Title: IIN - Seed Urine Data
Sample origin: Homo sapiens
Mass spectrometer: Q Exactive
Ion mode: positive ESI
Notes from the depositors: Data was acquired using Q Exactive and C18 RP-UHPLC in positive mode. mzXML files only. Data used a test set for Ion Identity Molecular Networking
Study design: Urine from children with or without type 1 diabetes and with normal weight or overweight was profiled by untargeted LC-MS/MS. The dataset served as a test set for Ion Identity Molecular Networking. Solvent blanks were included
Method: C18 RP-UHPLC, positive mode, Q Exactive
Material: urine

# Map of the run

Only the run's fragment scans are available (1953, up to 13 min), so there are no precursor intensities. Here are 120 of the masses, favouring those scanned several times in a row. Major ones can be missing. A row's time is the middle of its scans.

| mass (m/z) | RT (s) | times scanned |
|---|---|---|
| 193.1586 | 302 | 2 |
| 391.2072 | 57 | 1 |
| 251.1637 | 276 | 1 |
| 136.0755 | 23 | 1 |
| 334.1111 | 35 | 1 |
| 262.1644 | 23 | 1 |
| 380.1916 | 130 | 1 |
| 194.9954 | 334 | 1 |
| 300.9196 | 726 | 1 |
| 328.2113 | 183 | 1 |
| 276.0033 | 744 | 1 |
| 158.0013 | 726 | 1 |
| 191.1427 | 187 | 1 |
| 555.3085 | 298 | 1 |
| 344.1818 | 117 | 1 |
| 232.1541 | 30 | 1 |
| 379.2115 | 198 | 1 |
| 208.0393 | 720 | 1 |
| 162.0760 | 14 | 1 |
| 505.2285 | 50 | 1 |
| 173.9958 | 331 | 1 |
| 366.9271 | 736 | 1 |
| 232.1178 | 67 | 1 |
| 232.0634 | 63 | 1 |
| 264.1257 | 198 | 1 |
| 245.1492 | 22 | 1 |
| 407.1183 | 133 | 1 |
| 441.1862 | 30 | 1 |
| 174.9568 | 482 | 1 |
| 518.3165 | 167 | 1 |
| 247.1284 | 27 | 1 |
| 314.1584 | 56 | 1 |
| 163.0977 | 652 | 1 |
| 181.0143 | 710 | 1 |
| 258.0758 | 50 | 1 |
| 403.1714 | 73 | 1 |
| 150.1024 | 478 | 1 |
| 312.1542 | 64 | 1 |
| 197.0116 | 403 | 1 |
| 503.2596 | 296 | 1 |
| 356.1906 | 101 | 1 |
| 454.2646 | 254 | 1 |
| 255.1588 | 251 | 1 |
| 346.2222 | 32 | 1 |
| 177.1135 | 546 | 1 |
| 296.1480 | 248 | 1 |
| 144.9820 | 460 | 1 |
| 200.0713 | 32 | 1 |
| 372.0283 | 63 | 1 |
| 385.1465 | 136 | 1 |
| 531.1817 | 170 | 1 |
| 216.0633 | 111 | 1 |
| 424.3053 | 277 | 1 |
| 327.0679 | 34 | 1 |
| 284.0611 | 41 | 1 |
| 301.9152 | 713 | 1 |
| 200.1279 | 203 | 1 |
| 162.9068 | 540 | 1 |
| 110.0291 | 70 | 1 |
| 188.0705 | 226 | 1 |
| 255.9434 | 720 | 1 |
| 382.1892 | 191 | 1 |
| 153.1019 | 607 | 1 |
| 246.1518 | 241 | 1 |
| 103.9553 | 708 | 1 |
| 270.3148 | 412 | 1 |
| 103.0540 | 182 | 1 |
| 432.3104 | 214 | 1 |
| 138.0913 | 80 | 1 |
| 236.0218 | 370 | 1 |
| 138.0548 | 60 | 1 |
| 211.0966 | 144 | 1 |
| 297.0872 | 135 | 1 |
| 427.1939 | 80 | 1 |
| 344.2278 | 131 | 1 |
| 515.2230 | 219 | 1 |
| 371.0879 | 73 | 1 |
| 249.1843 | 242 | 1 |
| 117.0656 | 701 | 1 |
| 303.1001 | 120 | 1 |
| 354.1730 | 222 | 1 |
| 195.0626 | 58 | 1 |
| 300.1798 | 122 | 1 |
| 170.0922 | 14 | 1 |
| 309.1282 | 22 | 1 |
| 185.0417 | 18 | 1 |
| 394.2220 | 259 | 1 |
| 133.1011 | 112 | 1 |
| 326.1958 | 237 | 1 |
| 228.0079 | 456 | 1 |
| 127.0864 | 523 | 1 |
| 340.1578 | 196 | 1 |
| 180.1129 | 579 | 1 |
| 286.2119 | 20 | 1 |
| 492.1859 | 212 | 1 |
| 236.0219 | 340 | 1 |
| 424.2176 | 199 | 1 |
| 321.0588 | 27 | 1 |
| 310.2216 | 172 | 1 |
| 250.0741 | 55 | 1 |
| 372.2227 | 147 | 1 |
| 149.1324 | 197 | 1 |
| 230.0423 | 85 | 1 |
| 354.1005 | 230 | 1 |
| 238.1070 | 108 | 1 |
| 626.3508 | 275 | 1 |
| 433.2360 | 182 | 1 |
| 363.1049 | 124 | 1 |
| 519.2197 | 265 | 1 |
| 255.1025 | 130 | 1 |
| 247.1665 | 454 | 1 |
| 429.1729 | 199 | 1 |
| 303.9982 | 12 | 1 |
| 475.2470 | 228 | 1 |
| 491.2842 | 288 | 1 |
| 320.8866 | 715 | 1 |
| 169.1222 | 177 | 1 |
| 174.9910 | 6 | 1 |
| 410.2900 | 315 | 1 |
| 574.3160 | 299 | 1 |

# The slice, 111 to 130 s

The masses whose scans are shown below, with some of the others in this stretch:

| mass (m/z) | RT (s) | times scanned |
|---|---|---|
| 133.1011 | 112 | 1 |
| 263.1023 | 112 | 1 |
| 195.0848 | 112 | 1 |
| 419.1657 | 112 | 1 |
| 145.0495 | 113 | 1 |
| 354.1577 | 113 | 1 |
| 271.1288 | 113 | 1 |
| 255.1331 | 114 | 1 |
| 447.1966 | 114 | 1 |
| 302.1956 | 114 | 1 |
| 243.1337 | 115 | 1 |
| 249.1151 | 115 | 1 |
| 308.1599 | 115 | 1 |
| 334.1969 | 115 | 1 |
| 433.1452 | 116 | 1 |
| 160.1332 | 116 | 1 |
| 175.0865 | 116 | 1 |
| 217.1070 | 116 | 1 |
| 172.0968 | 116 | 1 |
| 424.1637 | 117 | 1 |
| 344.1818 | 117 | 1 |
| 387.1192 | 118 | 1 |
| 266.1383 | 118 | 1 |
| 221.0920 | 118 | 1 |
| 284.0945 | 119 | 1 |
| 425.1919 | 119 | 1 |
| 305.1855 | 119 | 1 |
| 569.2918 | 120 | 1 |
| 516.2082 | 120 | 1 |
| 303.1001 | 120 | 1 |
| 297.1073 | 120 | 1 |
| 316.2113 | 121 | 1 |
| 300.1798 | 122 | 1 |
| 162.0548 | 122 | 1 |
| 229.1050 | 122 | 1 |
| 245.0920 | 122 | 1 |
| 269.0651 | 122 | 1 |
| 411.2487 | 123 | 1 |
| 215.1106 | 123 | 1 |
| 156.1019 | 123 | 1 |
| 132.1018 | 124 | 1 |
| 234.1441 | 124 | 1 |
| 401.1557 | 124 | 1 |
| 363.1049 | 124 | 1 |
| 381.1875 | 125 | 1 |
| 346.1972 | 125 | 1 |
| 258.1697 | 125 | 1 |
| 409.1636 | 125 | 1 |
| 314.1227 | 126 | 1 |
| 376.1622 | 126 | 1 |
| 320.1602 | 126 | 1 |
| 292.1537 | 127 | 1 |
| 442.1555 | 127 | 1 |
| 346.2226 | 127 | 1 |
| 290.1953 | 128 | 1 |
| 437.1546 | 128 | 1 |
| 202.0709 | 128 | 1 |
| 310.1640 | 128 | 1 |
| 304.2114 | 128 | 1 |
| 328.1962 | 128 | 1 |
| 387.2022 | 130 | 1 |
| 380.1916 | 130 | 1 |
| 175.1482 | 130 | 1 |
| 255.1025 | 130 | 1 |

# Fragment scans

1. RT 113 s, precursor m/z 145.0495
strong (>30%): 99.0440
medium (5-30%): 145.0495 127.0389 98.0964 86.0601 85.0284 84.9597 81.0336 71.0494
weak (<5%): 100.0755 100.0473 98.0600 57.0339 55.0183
Composition C6H9O4+; not identified further. (p = 1.00).
Annotated peaks: 145.0495 C6H9O4+ (precursor); 127.0389 C6H7O3+; 99.0440 C5H7O2+; 85.0284 C4H5O2+; 81.0336 C5H5O+; 71.0494 C4H7O+

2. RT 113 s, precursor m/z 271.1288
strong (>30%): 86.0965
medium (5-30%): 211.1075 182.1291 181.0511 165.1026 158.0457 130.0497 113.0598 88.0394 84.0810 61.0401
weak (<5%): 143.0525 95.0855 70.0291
Ion formula probably C12H19N2O5+. (p = 0.63).
Annotated peaks: 211.1075 C10H15N2O3+; 165.1026 C9H13N2O+; 158.0457 C6H8NO4+; 130.0497 C5H8NO3+; 113.0598 C6H9O2+; 88.0394 C3H6NO2+; 86.0965 C5H12N+; 84.0810 C5H10N+

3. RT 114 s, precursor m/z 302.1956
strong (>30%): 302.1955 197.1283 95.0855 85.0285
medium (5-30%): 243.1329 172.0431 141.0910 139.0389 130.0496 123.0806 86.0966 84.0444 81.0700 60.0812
CAR 8:1;O, C15H27NO5, [M+H]+; acylcarnitine by its class-specific fragments.
Annotated peaks: 302.1955 C15H28NO5+ (precursor); 141.0910 C8H13O2+; 139.0389 C7H7O3+; 130.0496 C5H8NO3+; 123.0806 C8H11O+; 95.0855 C7H11+; 86.0966 C5H12N+; 85.0285 C4H5O2+; 84.0444 C4H6NO+; 81.0700 C6H9+; 60.0812 C3H10N+

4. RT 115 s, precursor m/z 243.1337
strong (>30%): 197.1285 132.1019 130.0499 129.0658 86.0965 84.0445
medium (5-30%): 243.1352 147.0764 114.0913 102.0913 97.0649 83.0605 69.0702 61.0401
Composition C11H19N2O4+; not identified further. (p = 1.00). Likely class: Carboxylic acids and derivatives.
Annotated peaks: 243.1352 C11H19N2O4+ (precursor); 197.1285 C10H17N2O2+; 147.0764 C5H11N2O3+; 132.1019 C6H14NO2+; 130.0499 C5H8NO3+; 129.0658 C5H9N2O2+; 114.0913 C6H12NO+; 102.0913 C5H12NO+; 97.0649 C6H9O+; 86.0965 C5H12N+; 84.0445 C4H6NO+; 83.0605 C4H7N2+; 69.0702 C5H9+

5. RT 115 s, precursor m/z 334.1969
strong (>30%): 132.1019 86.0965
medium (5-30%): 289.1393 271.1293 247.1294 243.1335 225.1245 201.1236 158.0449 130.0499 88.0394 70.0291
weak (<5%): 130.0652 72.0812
Losses from the precursor: C2H7N to 289.1393. Ranked ion formulas (unconfirmed): C14H28N3O6+ 0.50. If right, neutral C14H27N3O6, [M+H]+. Under C14H28N3O6+: peaks explained: 289.1393 C12H21N2O6+, 271.1293 C12H19N2O5+, 247.1294 C10H19N2O5+, 243.1335 C11H19N2O4+, 201.1236 C9H17N2O3+, 158.0449 C6H8NO4+, 132.1019 C6H14NO2+, 130.0652 C9H8N+, 130.0499 C5H8NO3+, 88.0394 C3H6NO2+, 86.0965 C5H12N+, 72.0812 C4H10N+, 70.0291 C3H4NO+.

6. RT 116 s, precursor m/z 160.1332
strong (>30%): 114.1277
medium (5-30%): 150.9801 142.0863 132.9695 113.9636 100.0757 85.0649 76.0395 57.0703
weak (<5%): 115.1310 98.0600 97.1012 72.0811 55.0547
Composition C8H18NO2+; not identified further. (p = 1.00). Likely class: Carboxylic acids and derivatives.
Annotated peaks: 114.1277 C7H16N+; 100.0757 C5H10NO+; 85.0649 C5H9O+; 76.0395 C2H6NO2+; 72.0811 C4H10N+; 57.0703 C4H9+

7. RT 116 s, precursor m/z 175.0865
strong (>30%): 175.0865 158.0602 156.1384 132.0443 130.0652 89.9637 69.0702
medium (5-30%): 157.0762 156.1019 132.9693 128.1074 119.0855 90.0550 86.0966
Composition C10H11N2O+; not identified further. May be an in-source fragment. (p = 0.96).
Annotated peaks: 175.0865 C10H11N2O+ (precursor); 158.0602 C10H8NO+; 157.0762 C10H9N2+; 132.0443 C8H6NO+; 130.0652 C9H8N+; 119.0855 C9H11+

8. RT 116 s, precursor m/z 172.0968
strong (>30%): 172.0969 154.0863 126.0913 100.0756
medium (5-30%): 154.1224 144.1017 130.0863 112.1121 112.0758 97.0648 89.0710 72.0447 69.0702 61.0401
Composition C8H14NO3+; not identified further. (p = 0.99).
Annotated peaks: 172.0969 C8H14NO3+ (precursor); 154.0863 C8H12NO2+; 144.1017 C7H14NO2+; 130.0863 C6H12NO2+; 126.0913 C7H12NO+; 112.0758 C6H10NO+; 100.0756 C5H10NO+; 97.0648 C6H9O+; 72.0447 C3H6NO+; 69.0702 C5H9+

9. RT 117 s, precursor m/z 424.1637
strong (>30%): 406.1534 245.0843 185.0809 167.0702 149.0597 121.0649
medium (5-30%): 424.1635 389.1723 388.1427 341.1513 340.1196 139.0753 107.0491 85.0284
Losses from the precursor: H2O to 406.1534, 2 H2O to 388.1427. Small ions: 121.0649 C8H9O+, 107.0491 C7H7O+, 85.0284 C4H5O2+.

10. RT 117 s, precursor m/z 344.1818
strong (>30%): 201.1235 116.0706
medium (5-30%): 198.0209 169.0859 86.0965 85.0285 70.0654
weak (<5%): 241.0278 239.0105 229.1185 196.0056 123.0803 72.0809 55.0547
Ion C15H26N3O6+, likely [M+H]+ of C15H25N3O6; structure open. (p = 0.99). Likely class: Carboxylic acids and derivatives.
Annotated peaks: 201.1235 C9H17N2O3+; 169.0859 C9H13O3+; 116.0706 C5H10NO2+; 86.0965 C5H12N+; 85.0285 C4H5O2+; 70.0654 C4H8N+; 55.0547 C4H7+

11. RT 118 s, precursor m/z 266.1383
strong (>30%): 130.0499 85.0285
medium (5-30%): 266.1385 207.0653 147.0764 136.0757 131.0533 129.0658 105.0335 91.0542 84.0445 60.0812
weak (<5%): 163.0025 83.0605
Composition C14H20NO4+; not identified further. (p = 1.00).
Annotated peaks: 266.1385 C14H20NO4+ (precursor); 207.0653 C11H11O4+; 136.0757 C8H10NO+; 130.0499 C5H8NO3+; 105.0335 C7H5O+; 91.0542 C7H7+; 85.0285 C4H5O2+; 84.0445 C4H6NO+; 60.0812 C3H10N+

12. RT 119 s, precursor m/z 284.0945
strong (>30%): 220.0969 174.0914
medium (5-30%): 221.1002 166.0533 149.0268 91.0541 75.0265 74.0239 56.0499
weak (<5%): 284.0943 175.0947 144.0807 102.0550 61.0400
Ion C13H18NO4S+, likely [M+H]+ of C13H17NO4S; structure open. (p = 0.99). Likely class: Carboxylic acids and derivatives.
Structure candidates for C13H17NO4S [M+H]+, most likely first: 22% 4-methylsulfinyl-2-[(2-phenylacetyl)amino]butanoic acid, CS(=O)CCC(NC(=O)Cc1ccccc1)C(=O)O (in silico); 78% not listed
Annotated peaks: 284.0943 C13H18NO4S+ (precursor); 220.0969 C12H14NO3+; 174.0914 C11H12NO+; 166.0533 C5H12NO3S+; 149.0268 C5H9O3S+; 102.0550 C4H8NO2+; 91.0541 C7H7+; 75.0265 C3H7S+; 74.0239 C2H4NO2+; 56.0499 C3H6N+

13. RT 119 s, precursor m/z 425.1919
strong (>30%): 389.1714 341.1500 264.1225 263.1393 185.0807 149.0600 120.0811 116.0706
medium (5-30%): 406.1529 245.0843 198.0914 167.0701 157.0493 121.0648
Losses from the precursor: 2 H2O to 389.1714, C6H10O5 to 263.1393. Ranked ion formulas (unconfirmed): C20H29N2O8+ 0.82. If right, neutral C20H28N2O8, [M+H]+. Under C20H29N2O8+: assigned ions: 389.1714 C20H25N2O6+, 341.1500 C19H21N2O4+, 264.1225 C14H18NO4+, 263.1393 C14H19N2O3+, 198.0914 C13H12NO+, 185.0807 C9H13O4+, 167.0701 C9H11O3+, 157.0493 C7H9O4+, 149.0600 C9H9O2+, 121.0648 C8H9O+, 120.0811 C8H10N+, 116.0706 C5H10NO2+.

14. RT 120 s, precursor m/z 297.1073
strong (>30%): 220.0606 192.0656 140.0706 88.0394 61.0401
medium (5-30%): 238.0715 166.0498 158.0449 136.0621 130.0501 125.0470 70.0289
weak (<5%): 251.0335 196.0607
Level 3: related to the [M+H]+ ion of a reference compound, CC(=O)NC(CC(=O)c1ccccc1N)C(=O)O, with +CH2O2 (+46.0055 Da). Formula C13H16N2O6, [M+H]+. The link is tentative.
Annotated peaks: 238.0715 C11H12NO5+; 220.0606 C11H10NO4+; 196.0607 C9H10NO4+; 192.0656 C10H10NO3+; 166.0498 C8H8NO3+; 158.0449 C6H8NO4+; 140.0706 C7H10NO2+; 130.0501 C5H8NO3+; 88.0394 C3H6NO2+; 70.0289 C3H4NO+

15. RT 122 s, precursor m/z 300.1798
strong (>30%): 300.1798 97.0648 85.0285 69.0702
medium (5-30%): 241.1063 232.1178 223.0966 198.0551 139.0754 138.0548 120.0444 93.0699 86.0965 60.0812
Lipid: CAR 8:2;O (C15H25NO5, [M+H]+). Only the carbons, unsaturation and extra oxygens of the chain are known.
Annotated peaks: 300.1798 C15H26NO5+ (precursor); 241.1063 C12H17O5+; 232.1178 C10H18NO5+; 223.0966 C12H15O4+; 139.0754 C8H11O2+; 138.0548 C7H8NO2+; 120.0444 C7H6NO+; 97.0648 C6H9O+; 93.0699 C7H9+; 86.0965 C5H12N+; 85.0285 C4H5O2+; 69.0702 C5H9+; 60.0812 C3H10N+

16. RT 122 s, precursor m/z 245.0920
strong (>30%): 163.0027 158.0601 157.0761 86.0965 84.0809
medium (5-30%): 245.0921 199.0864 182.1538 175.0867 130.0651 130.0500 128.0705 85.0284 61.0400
Composition C13H13N2O3+; not identified further. (p = 0.93).
Annotated peaks: 245.0921 C13H13N2O3+ (precursor); 199.0864 C12H11N2O+; 175.0867 C10H11N2O+; 158.0601 C10H8NO+; 157.0761 C10H9N2+; 130.0651 C9H8N+; 130.0500 C5H8NO3+; 85.0284 C4H5O2+

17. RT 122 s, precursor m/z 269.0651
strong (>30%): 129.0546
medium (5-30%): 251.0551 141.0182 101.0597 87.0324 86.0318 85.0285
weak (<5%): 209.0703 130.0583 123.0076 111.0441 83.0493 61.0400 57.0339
Composition C12H13O7+; not identified further. (p = 0.93).
Annotated peaks: 251.0551 C12H11O6+; 141.0182 C6H5O4+; 129.0546 C6H9O3+; 101.0597 C5H9O2+; 85.0285 C4H5O2+; 57.0339 C3H5O+

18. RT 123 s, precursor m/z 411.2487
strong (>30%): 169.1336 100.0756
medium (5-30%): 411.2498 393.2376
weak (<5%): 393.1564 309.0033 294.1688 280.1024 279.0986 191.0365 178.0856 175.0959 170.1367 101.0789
Ion formula probably C21H35N2O6+. (p = 0.53).
Annotated peaks: 411.2498 C21H35N2O6+ (precursor); 393.2376 C21H33N2O5+; 169.1336 C9H17N2O+; 100.0756 C5H10NO+

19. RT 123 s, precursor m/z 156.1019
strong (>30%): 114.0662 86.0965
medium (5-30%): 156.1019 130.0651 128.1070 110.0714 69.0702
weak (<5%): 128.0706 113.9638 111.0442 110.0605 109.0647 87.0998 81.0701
Composition C8H14NO2+; not identified further. (p = 1.00).
Structure candidates, most likely first: 12% N-Acetyl-allo-isoleucine, CCC(C)C(NC(C)=O)C(=O)O as [M+H-H2O]+; 7% 4-butyl-2-methyl-4H-1,3-oxazol-5-one, CCCCC1N=C(C)OC1=O as [M+H]+; 6% N-acetyl-l-leucine, CC(=O)NC(CC(C)C)C(=O)O as [M+H-H2O]+; 5% 4-[(2S)-butan-2-yl]-2-methyl-4H-1,3-oxazol-5-one, CCC(C)C1N=C(C)OC1=O as [M+H]+; 4% 2-methyl-4-(2-methylpropyl)-4H-1,3-oxazol-5-one, CC1=NC(CC(C)C)C(=O)O1 as [M+H]+; 66% not listed
Annotated peaks: 156.1019 C8H14NO2+ (precursor); 128.1070 C7H14NO+; 86.0965 C5H12N+; 69.0702 C5H9+

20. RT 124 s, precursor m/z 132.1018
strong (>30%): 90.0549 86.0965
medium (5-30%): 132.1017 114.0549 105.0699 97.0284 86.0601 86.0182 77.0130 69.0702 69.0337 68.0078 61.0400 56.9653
Ion C6H14NO2+, likely [M+H]+ of C6H13NO2; structure open. (p = 0.91). Likely class: Carboxylic acids and derivatives.
Structure candidates for C6H13NO2 [M+H]+, most likely first: 26% Leucine, CC(C)CC(N)C(=O)O; 6% Isoleucine, CCC(C)C(N)C(=O)O; 68% not listed
Annotated peaks: 132.1017 C6H14NO2+ (precursor); 90.0549 C3H8NO2+; 86.0965 C5H12N+; 86.0601 C4H8NO+; 69.0702 C5H9+; 69.0337 C4H5O+

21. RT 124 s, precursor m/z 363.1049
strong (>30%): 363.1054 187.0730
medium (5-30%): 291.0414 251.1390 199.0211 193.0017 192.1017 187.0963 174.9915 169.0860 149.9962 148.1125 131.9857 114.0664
Ion C16H20NaO8+, likely [M+Na]+ of C16H20O8; structure open. (p = 0.96).
Structure candidates for C16H20O8 [M+Na]+, most likely first: 6% O=CC(COC1OC(C(=O)O)C(O)C(O)C1O)Cc1ccccc1; 4% CC(=O)CCc1ccc(OC2OC(C(=O)O)C(O)C(O)C2O)cc1 (in silico); 3% CC1(COC2OC(C(=O)O)C(O)C(O)C2O)OC1c1ccccc1; 87% not listed
Annotated peaks: 363.1054 C16H20NaO8+ (precursor); 199.0211 C6H8NaO6+; 187.0963 C9H15O4+; 187.0730 C10H12NaO2+; 169.0860 C9H13O3+

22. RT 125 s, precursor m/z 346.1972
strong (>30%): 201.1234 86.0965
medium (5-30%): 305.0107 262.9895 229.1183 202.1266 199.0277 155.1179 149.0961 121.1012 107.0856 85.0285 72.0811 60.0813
Ion C15H28N3O6+, likely [M+H]+ of C15H27N3O6; structure open. (p = 0.93).
Structure candidates for C15H27N3O6 [M+H]+, most likely first: 14% Leu-Asp-Val, CC(C)CC(N)C(=O)NC(CC(=O)O)C(=O)NC(C(=O)O)C(C)C; 13% Asp-Leu-Val, CC(C)CC(NC(=O)C(N)CC(=O)O)C(=O)NC(C(=O)O)C(C)C; 8% Asp-Ile-Val, CCC(C)C(NC(=O)C(N)CC(=O)O)C(=O)NC(C(=O)O)C(C)C; 5% Ile-Asp-Val, CCC(C)C(N)C(=O)NC(CC(=O)O)C(=O)NC(C(=O)O)C(C)C; 60% not listed
Annotated peaks: 229.1183 C10H17N2O4+; 201.1234 C9H17N2O3+; 155.1179 C8H15N2O+; 149.0961 C10H13O+; 121.1012 C9H13+; 107.0856 C8H11+; 86.0965 C5H12N+; 85.0285 C4H5O2+; 72.0811 C4H10N+; 60.0813 C3H10N+

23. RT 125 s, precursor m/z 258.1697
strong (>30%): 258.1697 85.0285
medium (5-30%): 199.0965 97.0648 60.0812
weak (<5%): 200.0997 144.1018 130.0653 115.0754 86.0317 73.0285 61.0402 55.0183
acylcarnitine; CAR 6:1; C13H23NO4; [M+H]+. The chain is known only by its carbons and double bonds.
Annotated peaks: 258.1697 C13H24NO4+ (precursor); 199.0965 C10H15O4+; 115.0754 C6H11O2+; 97.0648 C6H9O+; 85.0285 C4H5O2+; 60.0812 C3H10N+

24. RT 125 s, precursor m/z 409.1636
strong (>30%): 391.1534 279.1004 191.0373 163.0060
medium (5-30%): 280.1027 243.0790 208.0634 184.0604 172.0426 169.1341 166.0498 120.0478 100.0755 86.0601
Ion C16H29N2O8S+, likely [M+H]+ of C16H28N2O8S; structure open. (p = 0.95).
Annotated peaks: 391.1534 C16H27N2O7S+; 279.1004 C10H19N2O5S+; 243.0790 C10H15N2O3S+; 208.0634 C7H14NO4S+; 191.0373 C7H11O4S+; 184.0604 C8H10NO4+; 172.0426 C7H10NO2S+; 169.1341 C9H17N2O+; 166.0498 C8H8NO3+; 163.0060 C5H7O4S+; 120.0478 C4H10NOS+; 100.0755 C5H10NO+; 86.0601 C4H8NO+

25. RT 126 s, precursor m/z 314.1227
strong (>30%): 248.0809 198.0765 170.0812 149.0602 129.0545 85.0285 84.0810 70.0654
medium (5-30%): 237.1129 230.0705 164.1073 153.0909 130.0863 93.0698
Ranked ion formulas (unconfirmed): C14H20NO7+ 0.63. Under C14H20NO7+: fragments: 237.1129 C13H17O4+, 198.0765 C9H12NO4+, 170.0812 C8H12NO3+, 164.1073 C10H14NO+, 153.0909 C9H13O2+, 149.0602 C9H9O2+, 130.0863 C6H12NO2+, 129.0545 C6H9O3+, 93.0698 C7H9+, 85.0285 C4H5O2+, 84.0810 C5H10N+, 70.0654 C4H8N+.

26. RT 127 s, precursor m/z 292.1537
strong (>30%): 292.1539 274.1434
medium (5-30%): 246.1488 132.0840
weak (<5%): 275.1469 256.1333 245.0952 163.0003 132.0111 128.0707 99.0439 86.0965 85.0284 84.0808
Ion C16H22NO4+, likely [M+H]+ of C16H21NO4; structure open. (p = 0.81).
Structure candidates for C16H21NO4 [M+H]+, most likely first: 21% O=C1CC2CC3C(=O)C4(O)N5CCCC13C4(C2)C(O)CC5; 4% O=C1C=C2C(O)(CCCN3CCC4=CCC(O)CC423)CO1; 75% not listed
Annotated peaks: 292.1539 C16H22NO4+ (precursor); 274.1434 C16H20NO3+; 246.1488 C15H20NO2+; 128.0707 C6H10NO2+; 99.0439 C5H7O2+; 86.0965 C5H12N+; 85.0284 C4H5O2+; 84.0808 C5H10N+

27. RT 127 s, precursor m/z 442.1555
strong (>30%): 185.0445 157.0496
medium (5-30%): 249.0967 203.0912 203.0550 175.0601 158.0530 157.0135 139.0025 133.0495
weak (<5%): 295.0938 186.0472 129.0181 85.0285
Ion C16H28NO13+, likely [M+NH4]+ of C16H24O13; structure open. (p = 1.00). Likely class: Carboxylic acids and derivatives.
Annotated peaks: 249.0967 C10H17O7+; 203.0912 C9H15O5+; 203.0550 C8H11O6+; 185.0445 C8H9O5+; 175.0601 C7H11O5+; 157.0496 C7H9O4+; 157.0135 C6H5O5+; 133.0495 C5H9O4+; 129.0181 C5H5O4+

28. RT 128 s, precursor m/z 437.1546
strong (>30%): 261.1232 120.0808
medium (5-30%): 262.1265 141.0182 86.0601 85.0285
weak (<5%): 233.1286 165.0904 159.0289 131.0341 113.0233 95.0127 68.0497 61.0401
Ion C20H25N2O9+, likely [M+H]+ of C20H24N2O9; structure open. (p = 1.00).
Structure candidates for C20H24N2O9 [M+H]+, most likely first: 19% O=C(O)C1OC(OC2CC3C(=O)NC(Cc4ccccc4)C(=O)N3C2)C(O)C(O)C1O (in silico); 81% not listed
Annotated peaks: 261.1232 C14H17N2O3+; 141.0182 C6H5O4+; 120.0808 C8H10N+; 86.0601 C4H8NO+; 85.0285 C4H5O2+

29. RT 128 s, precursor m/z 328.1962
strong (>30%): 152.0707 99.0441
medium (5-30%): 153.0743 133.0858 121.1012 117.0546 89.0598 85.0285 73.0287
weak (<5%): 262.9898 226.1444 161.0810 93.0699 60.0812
Ion formula probably C13H30NO8+. (p = 0.68).
Annotated peaks: 161.0810 C7H13O4+; 152.0707 C8H10NO2+; 133.0858 C6H13O3+; 121.1012 C9H13+; 117.0546 C5H9O3+; 99.0441 C5H7O2+; 89.0598 C4H9O2+; 85.0285 C4H5O2+; 73.0287 C3H5O2+

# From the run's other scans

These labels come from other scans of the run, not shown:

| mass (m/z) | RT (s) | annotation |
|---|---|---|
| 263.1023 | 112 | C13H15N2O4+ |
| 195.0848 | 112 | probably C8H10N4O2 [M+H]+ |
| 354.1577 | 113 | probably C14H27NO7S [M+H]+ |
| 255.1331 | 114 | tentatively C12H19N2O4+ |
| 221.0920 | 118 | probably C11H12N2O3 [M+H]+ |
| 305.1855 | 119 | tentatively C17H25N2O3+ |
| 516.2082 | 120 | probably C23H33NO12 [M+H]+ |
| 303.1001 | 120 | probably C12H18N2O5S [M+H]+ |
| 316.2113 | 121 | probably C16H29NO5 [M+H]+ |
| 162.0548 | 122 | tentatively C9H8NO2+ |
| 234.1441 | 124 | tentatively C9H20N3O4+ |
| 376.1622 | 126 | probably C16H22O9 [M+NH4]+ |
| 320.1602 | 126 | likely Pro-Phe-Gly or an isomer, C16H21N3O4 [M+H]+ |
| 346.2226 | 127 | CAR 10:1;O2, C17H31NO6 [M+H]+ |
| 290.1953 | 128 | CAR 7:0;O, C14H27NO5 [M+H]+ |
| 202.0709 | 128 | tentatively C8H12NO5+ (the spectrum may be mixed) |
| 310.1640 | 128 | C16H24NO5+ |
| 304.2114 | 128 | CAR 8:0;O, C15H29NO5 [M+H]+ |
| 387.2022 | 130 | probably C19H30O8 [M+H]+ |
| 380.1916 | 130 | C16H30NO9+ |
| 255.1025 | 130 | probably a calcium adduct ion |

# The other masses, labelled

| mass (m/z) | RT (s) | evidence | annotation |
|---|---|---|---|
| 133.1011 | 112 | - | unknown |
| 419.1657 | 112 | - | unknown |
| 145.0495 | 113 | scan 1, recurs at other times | C6H9O4+ (perhaps background, or a peak's tail) |
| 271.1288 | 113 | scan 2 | tentatively C12H19N2O5+ |
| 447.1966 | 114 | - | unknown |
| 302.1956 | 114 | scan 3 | CAR 8:1;O, C15H27NO5 [M+H]+ |
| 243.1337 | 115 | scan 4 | C11H19N2O4+ |
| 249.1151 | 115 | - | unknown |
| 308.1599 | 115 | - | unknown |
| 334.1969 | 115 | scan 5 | unknown |
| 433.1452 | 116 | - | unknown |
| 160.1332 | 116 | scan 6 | C8H18NO2+ |
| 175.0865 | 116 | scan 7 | C10H11N2O+ |
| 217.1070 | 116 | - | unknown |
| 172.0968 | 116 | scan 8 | C8H14NO3+ |
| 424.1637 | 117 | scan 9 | unknown |
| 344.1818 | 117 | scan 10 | probably C15H25N3O6 [M+H]+ |
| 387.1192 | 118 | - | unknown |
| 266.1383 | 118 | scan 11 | C14H20NO4+ |
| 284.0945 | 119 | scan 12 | probably C13H17NO4S [M+H]+ |
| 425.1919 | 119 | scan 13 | unknown |
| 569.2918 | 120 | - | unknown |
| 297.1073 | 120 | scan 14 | probably C13H16N2O6 [M+H]+ |
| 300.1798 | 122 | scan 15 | CAR 8:2;O, C15H25NO5 [M+H]+ |
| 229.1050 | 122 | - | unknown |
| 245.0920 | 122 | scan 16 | C13H13N2O3+ |
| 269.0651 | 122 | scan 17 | C12H13O7+ |
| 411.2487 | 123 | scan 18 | tentatively C21H35N2O6+ |
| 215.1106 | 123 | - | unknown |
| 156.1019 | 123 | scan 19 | C8H14NO2+ |
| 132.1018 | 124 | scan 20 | probably C6H13NO2 [M+H]+ |
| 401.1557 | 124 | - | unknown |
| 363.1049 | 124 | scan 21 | probably C16H20O8 [M+Na]+ |
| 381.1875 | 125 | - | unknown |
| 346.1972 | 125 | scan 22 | probably C15H27N3O6 [M+H]+ |
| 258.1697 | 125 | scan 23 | CAR 6:1, C13H23NO4 [M+H]+ |
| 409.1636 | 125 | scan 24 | probably C16H28N2O8S [M+H]+ |
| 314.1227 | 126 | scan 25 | unknown |
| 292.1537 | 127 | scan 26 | probably C16H21NO4 [M+H]+ |
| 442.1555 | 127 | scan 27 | probably C16H24O13 [M+NH4]+ |
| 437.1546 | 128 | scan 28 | probably C20H24N2O9 [M+H]+ |
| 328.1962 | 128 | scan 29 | tentatively C13H30NO8+ |
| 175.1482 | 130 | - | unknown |